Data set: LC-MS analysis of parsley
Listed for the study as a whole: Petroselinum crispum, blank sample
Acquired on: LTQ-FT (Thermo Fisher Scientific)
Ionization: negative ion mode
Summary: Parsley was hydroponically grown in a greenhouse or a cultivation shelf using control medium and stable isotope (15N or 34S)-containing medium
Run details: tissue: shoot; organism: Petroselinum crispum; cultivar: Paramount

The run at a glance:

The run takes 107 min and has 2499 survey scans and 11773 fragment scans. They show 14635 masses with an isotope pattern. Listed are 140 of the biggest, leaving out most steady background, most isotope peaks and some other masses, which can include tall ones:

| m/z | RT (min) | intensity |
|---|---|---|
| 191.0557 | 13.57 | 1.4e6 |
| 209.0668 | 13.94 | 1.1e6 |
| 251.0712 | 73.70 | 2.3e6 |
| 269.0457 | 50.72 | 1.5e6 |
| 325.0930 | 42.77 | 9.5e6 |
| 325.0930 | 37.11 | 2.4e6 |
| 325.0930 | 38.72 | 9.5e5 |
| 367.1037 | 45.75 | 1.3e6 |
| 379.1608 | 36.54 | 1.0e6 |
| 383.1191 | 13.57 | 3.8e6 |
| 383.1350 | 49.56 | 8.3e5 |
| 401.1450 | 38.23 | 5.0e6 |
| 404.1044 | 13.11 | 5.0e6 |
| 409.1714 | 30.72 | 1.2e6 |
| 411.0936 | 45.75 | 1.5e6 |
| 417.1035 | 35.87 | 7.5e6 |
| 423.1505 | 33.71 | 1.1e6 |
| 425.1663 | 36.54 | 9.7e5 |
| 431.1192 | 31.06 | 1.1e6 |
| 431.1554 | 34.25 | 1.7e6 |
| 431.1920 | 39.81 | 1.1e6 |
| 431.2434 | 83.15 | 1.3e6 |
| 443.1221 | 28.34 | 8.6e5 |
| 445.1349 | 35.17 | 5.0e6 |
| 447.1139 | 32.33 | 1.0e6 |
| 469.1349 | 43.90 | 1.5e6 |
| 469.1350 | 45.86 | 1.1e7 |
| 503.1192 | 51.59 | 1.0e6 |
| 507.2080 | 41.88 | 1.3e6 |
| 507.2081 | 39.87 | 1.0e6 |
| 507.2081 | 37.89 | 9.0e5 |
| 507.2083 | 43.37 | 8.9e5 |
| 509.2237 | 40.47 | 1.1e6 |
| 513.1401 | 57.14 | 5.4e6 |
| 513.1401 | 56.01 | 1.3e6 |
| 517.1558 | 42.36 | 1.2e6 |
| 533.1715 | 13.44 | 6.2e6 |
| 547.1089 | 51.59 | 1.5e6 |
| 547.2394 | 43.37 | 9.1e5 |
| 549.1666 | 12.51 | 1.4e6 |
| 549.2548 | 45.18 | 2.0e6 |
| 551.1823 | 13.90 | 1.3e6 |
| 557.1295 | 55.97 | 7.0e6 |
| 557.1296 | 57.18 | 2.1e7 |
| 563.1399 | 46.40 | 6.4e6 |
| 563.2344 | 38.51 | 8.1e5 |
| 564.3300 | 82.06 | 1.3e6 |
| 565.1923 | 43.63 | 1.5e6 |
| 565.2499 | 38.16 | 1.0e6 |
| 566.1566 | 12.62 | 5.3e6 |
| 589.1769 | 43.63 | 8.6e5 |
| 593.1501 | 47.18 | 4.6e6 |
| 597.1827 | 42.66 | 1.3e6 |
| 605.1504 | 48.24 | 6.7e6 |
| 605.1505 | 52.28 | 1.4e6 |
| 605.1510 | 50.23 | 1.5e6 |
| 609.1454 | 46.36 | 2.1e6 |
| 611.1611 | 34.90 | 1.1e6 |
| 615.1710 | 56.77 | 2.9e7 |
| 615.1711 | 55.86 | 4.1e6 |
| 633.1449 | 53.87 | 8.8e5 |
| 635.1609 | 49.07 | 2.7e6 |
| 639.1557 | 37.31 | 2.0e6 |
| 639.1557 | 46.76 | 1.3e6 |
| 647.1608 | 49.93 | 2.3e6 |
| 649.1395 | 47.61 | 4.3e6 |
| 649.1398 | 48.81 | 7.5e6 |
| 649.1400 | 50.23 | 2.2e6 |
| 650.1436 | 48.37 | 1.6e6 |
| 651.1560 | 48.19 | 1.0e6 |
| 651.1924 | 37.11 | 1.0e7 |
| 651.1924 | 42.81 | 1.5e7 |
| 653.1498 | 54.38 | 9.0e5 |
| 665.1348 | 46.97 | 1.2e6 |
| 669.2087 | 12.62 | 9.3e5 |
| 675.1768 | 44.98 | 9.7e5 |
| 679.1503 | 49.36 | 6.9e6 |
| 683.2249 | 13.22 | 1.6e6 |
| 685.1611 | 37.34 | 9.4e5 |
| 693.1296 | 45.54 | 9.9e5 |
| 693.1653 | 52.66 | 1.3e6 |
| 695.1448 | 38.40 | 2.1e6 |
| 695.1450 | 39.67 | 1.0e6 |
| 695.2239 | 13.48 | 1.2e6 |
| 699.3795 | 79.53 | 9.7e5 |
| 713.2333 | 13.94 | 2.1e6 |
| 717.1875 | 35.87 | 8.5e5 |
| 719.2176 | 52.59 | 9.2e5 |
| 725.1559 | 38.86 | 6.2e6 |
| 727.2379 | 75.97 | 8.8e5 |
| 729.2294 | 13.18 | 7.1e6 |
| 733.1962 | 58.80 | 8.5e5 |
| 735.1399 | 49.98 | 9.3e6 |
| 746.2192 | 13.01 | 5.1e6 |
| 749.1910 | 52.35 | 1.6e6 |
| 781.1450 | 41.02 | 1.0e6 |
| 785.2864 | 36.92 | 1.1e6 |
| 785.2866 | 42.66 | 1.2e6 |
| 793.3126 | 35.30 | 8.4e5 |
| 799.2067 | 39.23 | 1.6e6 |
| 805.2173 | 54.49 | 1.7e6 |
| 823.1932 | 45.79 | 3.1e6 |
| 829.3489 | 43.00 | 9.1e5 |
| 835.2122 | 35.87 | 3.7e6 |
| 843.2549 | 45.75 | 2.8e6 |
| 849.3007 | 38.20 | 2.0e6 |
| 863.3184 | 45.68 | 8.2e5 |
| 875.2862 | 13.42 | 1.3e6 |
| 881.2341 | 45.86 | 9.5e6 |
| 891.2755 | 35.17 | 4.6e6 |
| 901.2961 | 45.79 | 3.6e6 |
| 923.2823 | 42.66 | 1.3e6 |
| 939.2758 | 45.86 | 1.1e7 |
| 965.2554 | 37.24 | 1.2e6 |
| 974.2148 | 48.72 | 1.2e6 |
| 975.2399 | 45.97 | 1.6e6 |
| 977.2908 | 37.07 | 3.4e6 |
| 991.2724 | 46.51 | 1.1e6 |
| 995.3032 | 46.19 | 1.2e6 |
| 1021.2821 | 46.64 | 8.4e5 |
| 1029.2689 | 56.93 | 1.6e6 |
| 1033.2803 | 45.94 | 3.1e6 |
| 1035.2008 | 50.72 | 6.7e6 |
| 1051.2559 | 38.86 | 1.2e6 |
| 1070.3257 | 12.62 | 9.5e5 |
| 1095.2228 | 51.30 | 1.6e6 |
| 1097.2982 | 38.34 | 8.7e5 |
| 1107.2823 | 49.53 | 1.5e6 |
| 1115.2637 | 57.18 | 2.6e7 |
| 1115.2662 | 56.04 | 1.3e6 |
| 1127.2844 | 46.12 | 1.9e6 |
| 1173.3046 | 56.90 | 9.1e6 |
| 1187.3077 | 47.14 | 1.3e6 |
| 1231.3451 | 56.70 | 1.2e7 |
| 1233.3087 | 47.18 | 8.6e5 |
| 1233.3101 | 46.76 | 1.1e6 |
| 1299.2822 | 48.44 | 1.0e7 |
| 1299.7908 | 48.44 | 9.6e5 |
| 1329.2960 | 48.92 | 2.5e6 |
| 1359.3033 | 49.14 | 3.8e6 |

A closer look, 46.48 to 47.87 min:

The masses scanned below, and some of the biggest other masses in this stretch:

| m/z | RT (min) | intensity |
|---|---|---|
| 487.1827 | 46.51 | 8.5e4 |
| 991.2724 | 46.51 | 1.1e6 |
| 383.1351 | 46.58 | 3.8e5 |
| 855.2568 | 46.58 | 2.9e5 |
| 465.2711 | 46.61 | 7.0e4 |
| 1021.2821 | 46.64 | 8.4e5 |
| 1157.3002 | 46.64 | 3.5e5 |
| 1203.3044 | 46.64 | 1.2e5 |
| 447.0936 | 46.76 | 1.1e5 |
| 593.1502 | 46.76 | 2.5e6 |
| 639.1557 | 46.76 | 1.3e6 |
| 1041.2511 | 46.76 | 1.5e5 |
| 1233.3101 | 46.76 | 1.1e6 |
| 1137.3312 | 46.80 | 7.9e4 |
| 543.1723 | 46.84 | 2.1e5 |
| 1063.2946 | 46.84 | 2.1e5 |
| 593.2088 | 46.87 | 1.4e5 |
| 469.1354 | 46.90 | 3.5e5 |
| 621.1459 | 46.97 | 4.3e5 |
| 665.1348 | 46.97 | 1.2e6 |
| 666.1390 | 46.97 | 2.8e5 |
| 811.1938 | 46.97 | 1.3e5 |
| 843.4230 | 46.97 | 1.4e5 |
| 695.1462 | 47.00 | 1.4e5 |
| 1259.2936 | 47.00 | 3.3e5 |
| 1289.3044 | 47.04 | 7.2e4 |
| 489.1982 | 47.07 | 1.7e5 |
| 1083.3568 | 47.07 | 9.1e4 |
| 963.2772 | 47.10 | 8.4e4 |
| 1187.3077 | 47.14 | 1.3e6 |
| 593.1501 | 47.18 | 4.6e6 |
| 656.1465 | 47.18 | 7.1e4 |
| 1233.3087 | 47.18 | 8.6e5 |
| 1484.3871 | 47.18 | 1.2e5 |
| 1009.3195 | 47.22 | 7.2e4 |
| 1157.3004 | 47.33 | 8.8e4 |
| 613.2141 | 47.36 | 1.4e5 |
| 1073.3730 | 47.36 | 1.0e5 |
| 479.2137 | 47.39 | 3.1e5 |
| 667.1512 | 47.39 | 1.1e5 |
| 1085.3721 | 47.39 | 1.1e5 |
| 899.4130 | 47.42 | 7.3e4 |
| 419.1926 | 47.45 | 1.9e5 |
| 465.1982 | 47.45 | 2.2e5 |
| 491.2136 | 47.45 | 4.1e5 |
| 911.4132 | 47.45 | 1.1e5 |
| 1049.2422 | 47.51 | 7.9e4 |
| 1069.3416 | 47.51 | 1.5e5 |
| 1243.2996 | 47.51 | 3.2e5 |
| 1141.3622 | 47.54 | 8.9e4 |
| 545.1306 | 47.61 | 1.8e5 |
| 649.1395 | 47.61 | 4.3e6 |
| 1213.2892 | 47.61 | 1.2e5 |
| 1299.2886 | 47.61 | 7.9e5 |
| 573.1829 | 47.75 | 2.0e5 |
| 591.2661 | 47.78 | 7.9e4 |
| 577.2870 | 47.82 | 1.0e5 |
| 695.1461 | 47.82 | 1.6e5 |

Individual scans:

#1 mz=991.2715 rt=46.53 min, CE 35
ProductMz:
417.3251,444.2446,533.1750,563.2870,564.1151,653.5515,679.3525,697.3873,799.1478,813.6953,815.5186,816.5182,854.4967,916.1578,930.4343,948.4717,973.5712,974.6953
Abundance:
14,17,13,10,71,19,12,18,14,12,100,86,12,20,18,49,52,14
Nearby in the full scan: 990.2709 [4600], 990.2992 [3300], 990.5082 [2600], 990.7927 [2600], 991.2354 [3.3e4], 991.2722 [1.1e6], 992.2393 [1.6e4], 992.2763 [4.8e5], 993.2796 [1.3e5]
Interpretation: Ion formula probably C45H51O25-. Much of the strong signal is not assigned to this ion.

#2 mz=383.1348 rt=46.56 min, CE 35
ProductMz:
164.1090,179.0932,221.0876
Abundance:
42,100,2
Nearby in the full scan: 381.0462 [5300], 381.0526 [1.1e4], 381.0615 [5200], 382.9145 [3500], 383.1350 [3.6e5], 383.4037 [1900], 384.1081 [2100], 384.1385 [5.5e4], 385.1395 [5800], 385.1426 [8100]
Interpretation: Ion formula probably C18H23O9-. A better scan would help confirm this. Confidence 0.79.
Fragment ions: 179.0932 = C7H15O5-

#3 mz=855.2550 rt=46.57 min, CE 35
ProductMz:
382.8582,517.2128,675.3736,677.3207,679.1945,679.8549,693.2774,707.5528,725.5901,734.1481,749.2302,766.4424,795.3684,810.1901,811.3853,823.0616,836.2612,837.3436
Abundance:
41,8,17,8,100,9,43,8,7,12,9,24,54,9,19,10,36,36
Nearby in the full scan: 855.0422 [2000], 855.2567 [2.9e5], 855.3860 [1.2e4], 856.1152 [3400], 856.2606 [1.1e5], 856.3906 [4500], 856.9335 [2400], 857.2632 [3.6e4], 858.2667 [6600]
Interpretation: Ion formula probably C38H47O22-. Much of the strong signal is not assigned to this ion.

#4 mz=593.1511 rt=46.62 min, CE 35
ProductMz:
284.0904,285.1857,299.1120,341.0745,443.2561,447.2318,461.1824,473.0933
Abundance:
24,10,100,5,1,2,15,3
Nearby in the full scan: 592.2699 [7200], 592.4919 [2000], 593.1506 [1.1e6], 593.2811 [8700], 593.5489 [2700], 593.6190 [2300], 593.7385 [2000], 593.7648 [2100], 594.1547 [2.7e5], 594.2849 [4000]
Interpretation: Ion formula probably C27H29O15-. A better scan would help confirm this.

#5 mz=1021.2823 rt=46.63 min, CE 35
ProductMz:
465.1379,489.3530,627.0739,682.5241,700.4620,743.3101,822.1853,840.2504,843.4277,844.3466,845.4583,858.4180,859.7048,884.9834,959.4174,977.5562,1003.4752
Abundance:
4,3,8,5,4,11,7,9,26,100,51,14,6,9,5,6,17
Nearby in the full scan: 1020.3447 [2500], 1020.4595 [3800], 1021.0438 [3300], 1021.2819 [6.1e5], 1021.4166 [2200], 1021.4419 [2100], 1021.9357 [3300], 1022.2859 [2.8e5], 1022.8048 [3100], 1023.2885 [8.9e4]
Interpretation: Ion formula probably C46H53O26-. A better scan would help confirm this. Much of the strong signal is not assigned to this ion.

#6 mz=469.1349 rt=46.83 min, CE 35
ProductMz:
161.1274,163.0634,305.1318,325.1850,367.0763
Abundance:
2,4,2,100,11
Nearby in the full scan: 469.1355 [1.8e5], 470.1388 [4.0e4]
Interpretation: Ion formula probably C21H25O12-. A better scan would help confirm this. Much of the strong signal is not assigned to this ion.

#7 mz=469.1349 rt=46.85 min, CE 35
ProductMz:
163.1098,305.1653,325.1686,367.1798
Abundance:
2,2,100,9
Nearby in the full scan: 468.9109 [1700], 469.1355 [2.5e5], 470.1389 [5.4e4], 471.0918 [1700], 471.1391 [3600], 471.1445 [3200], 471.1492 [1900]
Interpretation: Ion formula probably C21H25O12-. A better scan would help confirm this.

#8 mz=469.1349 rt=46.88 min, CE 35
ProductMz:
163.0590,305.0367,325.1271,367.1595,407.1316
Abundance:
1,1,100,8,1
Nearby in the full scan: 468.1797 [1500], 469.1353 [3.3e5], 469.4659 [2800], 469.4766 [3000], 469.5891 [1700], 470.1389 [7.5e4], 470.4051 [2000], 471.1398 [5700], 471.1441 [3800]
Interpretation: Ion formula probably C21H25O12-. A better scan would help confirm this.

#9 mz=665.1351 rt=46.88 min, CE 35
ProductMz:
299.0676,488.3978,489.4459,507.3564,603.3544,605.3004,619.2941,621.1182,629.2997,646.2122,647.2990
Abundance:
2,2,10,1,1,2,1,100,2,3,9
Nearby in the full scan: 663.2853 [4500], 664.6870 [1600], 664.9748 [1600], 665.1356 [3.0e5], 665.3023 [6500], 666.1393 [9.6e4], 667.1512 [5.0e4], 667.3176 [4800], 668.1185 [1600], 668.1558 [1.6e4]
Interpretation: Ion formula probably C29H29O18-. A better scan would help confirm this. Much of the strong signal is not assigned to this ion.

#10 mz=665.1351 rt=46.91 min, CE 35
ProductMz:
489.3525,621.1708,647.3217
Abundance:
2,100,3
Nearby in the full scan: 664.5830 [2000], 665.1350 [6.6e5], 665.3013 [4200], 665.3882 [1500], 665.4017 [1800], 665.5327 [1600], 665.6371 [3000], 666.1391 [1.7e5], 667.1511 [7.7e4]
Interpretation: Ion formula probably C29H29O18-. A better scan would help confirm this. Much of the strong signal is not assigned to this ion.

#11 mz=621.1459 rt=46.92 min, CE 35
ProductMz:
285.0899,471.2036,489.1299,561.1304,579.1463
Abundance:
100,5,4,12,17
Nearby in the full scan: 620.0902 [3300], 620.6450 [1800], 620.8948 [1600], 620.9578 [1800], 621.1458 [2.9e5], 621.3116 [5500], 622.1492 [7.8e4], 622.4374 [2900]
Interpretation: Ion formula probably C28H29O16-. A better scan would help confirm this.

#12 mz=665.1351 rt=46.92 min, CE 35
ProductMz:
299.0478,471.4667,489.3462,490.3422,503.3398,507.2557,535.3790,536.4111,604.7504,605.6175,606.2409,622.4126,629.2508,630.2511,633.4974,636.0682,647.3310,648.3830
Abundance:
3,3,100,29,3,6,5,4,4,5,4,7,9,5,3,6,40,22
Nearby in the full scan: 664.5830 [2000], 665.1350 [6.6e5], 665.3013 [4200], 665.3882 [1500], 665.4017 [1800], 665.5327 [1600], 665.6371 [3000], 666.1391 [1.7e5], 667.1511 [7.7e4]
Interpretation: Ion formula probably C29H29O18-. A better scan would help confirm this. Much of the strong signal is not assigned to this ion.

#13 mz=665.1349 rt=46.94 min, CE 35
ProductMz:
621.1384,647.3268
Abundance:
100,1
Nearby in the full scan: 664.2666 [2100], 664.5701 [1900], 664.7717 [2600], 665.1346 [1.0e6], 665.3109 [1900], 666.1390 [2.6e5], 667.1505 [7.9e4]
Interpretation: Ion formula probably C29H29O18-. A better scan would help confirm this.

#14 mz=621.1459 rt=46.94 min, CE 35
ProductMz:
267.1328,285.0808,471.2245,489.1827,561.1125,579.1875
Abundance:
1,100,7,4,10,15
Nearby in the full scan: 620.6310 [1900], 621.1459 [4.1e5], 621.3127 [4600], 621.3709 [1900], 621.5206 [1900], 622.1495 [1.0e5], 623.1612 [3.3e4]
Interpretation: Ion formula probably C28H29O16-. A better scan would help confirm this.

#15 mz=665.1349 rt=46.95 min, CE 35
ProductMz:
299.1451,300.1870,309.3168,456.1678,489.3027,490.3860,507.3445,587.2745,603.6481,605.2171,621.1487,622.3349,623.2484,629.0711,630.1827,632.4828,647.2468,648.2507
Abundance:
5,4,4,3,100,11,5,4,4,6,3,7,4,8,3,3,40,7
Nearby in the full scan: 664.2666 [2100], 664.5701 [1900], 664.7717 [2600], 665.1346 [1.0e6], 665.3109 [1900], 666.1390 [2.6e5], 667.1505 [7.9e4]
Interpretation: Ion formula probably C29H29O18-. Much of the strong signal is not assigned to this ion.

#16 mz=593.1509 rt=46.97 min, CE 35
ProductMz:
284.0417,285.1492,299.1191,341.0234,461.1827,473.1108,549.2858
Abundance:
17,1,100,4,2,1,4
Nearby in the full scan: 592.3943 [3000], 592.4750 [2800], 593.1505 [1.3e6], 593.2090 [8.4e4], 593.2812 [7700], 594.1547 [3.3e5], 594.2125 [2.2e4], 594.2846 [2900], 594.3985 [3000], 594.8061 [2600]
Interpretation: Ion formula probably C27H29O15-. A better scan would help confirm this. Much of the strong signal is not assigned to this ion.

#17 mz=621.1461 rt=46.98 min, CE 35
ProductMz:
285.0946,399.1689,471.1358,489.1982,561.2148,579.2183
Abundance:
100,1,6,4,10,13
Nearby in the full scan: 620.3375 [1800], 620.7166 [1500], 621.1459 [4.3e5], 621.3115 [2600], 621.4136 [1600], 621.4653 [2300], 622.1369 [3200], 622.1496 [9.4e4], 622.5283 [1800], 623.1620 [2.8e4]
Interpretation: Ion formula probably C28H29O16-. A better scan would help confirm this.

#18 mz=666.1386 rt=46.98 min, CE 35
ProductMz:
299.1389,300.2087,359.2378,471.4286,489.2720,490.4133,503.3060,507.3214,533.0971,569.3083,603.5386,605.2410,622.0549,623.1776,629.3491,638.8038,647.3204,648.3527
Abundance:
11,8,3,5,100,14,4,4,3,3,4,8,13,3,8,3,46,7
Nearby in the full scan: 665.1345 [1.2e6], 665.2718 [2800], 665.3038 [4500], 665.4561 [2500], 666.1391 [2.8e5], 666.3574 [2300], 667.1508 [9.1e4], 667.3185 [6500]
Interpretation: Ion formula probably C29H29O18-. The selected precursor is its M+1 isotope peak.

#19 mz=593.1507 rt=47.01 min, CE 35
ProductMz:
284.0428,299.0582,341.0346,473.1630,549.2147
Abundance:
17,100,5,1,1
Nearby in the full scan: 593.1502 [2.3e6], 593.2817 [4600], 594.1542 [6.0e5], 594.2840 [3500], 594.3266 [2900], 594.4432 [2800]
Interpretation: Ion formula probably C27H29O15-. A better scan would help confirm this.

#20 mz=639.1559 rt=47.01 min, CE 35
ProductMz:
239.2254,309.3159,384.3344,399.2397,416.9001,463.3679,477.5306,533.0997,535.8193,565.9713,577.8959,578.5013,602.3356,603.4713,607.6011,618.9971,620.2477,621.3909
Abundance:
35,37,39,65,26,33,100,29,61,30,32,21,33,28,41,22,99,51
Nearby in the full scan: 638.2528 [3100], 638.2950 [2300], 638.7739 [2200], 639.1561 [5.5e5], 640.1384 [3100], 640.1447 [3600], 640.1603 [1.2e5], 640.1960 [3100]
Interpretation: Ion formula probably C28H31O17-. Much of the strong signal is not assigned to this ion.

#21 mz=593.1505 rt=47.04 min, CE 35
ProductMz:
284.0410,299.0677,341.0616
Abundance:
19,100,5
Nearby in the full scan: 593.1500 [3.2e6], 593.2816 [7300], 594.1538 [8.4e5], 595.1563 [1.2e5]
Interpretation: Ion formula probably C27H29O15-. A better scan would help confirm this. Much of the strong signal is not assigned to this ion.

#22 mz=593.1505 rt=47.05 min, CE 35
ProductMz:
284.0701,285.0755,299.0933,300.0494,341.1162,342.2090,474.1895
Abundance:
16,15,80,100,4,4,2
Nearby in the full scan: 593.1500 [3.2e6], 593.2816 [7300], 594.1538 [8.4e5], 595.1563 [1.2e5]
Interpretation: Ion formula probably C27H29O15-. Confidence 0.69.
Fragment ions: 300.0494 = C12H12O9-•; 299.0933 = C17H15O5-; 284.0701 = C16H12O5-•

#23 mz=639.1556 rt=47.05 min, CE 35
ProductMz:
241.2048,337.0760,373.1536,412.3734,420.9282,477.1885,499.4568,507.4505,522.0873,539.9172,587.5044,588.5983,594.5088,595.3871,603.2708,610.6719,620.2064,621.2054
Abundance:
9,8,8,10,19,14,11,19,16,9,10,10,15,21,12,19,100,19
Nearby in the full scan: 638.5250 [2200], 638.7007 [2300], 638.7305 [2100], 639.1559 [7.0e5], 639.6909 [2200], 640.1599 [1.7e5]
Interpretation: Ion formula probably C28H31O17-. Much of the strong signal is not assigned to this ion.

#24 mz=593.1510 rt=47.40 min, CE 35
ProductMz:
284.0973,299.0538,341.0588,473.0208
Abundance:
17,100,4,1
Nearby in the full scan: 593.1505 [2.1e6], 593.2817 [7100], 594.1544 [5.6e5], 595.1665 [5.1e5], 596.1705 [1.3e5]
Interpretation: Ion formula C27H29O15-; adduct and structure open. A better scan would help confirm this.

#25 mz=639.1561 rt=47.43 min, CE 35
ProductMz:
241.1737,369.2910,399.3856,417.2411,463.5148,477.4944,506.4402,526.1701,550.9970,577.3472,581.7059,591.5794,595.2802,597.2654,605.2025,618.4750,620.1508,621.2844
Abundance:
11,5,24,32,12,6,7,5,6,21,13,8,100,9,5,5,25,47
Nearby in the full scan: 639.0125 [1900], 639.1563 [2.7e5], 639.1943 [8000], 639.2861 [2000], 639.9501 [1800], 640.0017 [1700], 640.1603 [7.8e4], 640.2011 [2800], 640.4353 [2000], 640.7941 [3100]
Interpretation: Ion formula probably C28H31O17-. Much of the strong signal is not assigned to this ion.

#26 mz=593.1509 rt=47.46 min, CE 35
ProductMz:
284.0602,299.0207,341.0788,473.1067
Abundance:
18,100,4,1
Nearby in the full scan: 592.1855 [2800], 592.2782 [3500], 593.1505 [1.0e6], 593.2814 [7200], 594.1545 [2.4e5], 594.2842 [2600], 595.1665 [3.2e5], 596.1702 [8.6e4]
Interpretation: [M-H]- of C27H30O15; probably Quercetin-3,7-O-alpha-L-dirhamnopyranoside, CC1OC(Oc2cc(O)c3c(=O)c(OC4OC(C)C(O)C(O)C4O)c(-c4ccc(O)c(O)c4)oc3c2)C(O)C(O)C1O or a near isomer. Confidence 0.72. Likely class: Flavonoids.
Chance of each structure for C27H30O15 [M-H]-: Quercetin-3,7-O-alpha-L-dirhamnopyranoside, CC1OC(Oc2cc(O)c3c(=O)c(OC4OC(C)C(O)C(O)C4O)c(-c4ccc(O)c(O)c4)oc3c2)C(O)C(O)C1O 0.09; CC1OC(Oc2c(O)cc3oc(-c4ccc(O)cc4)c(OC4OC(C)C(O)C(O)C4O)c(=O)c3c2O)C(O)C(O)C1O 0.04; COc1cc(-c2oc3cc(O)cc(O)c3c(=O)c2OC2OC(C)C(O)C(O)C2OC2OCC(O)C(O)C2O)ccc1O 0.04; none of these 0.83

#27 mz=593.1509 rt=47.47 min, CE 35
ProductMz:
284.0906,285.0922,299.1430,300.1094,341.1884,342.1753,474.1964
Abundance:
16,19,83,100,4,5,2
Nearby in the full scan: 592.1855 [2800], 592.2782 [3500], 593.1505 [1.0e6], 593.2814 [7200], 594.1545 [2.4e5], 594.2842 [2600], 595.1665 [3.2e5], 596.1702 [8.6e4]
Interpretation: Ion formula C27H29O15-; adduct and structure open. A better scan would help confirm this. Confidence 0.92.
Fragment ions: 299.1430 = C22H19O-; 285.0922 = C20H13O2-; 284.0906 = C13H16O7-•

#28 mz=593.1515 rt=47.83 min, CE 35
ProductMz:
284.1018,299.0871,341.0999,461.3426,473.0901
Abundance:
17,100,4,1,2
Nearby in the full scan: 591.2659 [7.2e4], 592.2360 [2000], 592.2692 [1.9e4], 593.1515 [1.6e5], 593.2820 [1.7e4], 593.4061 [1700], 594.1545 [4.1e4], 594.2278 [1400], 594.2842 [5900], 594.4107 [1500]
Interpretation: Ion formula probably C27H29O15-. Confidence 0.67.

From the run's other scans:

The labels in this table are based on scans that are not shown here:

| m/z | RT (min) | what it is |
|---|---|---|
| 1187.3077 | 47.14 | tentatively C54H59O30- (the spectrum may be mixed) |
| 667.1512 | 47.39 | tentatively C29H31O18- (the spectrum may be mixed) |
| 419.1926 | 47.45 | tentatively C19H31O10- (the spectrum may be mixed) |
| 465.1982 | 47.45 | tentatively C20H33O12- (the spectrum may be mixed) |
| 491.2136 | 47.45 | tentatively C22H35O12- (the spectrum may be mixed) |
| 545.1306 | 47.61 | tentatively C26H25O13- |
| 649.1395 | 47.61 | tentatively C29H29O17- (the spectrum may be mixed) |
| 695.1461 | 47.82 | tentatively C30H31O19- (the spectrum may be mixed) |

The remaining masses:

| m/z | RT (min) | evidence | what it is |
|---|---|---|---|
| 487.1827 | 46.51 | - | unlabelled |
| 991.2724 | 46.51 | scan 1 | tentatively C45H51O25- (the spectrum may be mixed) |
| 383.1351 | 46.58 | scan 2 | tentatively C18H23O9- |
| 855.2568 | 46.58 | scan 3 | tentatively C38H47O22- (the spectrum may be mixed) |
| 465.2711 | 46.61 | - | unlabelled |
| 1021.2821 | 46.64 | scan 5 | tentatively C46H53O26- (the spectrum may be mixed) |
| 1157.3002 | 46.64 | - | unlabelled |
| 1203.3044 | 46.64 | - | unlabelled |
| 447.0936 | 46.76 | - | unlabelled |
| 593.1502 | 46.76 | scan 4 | tentatively C27H29O15- |
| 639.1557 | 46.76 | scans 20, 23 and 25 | tentatively C28H31O17- (the spectrum may be mixed) |
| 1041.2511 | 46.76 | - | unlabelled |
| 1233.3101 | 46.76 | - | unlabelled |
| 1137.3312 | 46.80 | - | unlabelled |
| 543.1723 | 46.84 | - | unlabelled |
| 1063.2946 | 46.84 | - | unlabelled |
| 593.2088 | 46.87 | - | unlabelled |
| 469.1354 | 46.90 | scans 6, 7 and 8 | tentatively C21H25O12- (the spectrum may be mixed) |
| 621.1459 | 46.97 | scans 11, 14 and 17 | tentatively C28H29O16- |
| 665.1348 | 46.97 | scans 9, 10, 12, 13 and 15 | tentatively C29H29O18- (the spectrum may be mixed) |
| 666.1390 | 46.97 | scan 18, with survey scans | probably an isotope peak of 665.1348 |
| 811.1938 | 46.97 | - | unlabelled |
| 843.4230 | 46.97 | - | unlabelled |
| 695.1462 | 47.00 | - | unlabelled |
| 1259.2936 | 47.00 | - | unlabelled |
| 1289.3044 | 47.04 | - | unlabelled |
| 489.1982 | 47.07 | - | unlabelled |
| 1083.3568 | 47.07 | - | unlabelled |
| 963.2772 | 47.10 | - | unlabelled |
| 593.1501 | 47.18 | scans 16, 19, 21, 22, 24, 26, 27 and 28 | likely Quercetin-3,7-O-alpha-L-dirhamnopyranoside or an isomer, C27H30O15 [M-H]- |
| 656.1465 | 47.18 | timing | probably [M+NO3]- of the molecule that gives 593.1501 (likely Quercetin-3,7-O-alpha-L-dirhamnopyranoside or an isomer) |
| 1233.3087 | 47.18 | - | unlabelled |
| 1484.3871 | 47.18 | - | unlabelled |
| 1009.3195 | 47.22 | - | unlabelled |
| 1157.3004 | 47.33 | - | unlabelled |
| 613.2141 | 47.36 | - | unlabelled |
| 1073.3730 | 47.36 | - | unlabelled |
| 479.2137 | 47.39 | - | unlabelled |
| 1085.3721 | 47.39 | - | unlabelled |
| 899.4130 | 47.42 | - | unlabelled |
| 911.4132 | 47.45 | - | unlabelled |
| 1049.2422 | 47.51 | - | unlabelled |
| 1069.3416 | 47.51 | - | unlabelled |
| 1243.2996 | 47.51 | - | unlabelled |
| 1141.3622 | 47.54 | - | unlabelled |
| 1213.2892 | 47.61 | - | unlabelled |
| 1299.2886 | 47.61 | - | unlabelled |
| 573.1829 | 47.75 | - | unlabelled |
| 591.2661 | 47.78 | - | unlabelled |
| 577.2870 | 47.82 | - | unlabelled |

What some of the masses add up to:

- At 47.18 min, 2 masses probably come from one molecule, likely Quercetin-3,7-O-alpha-L-dirhamnopyranoside or an isomer (C27H30O15): 593.1501 [M-H]- and 656.1465 [M+NO3]-.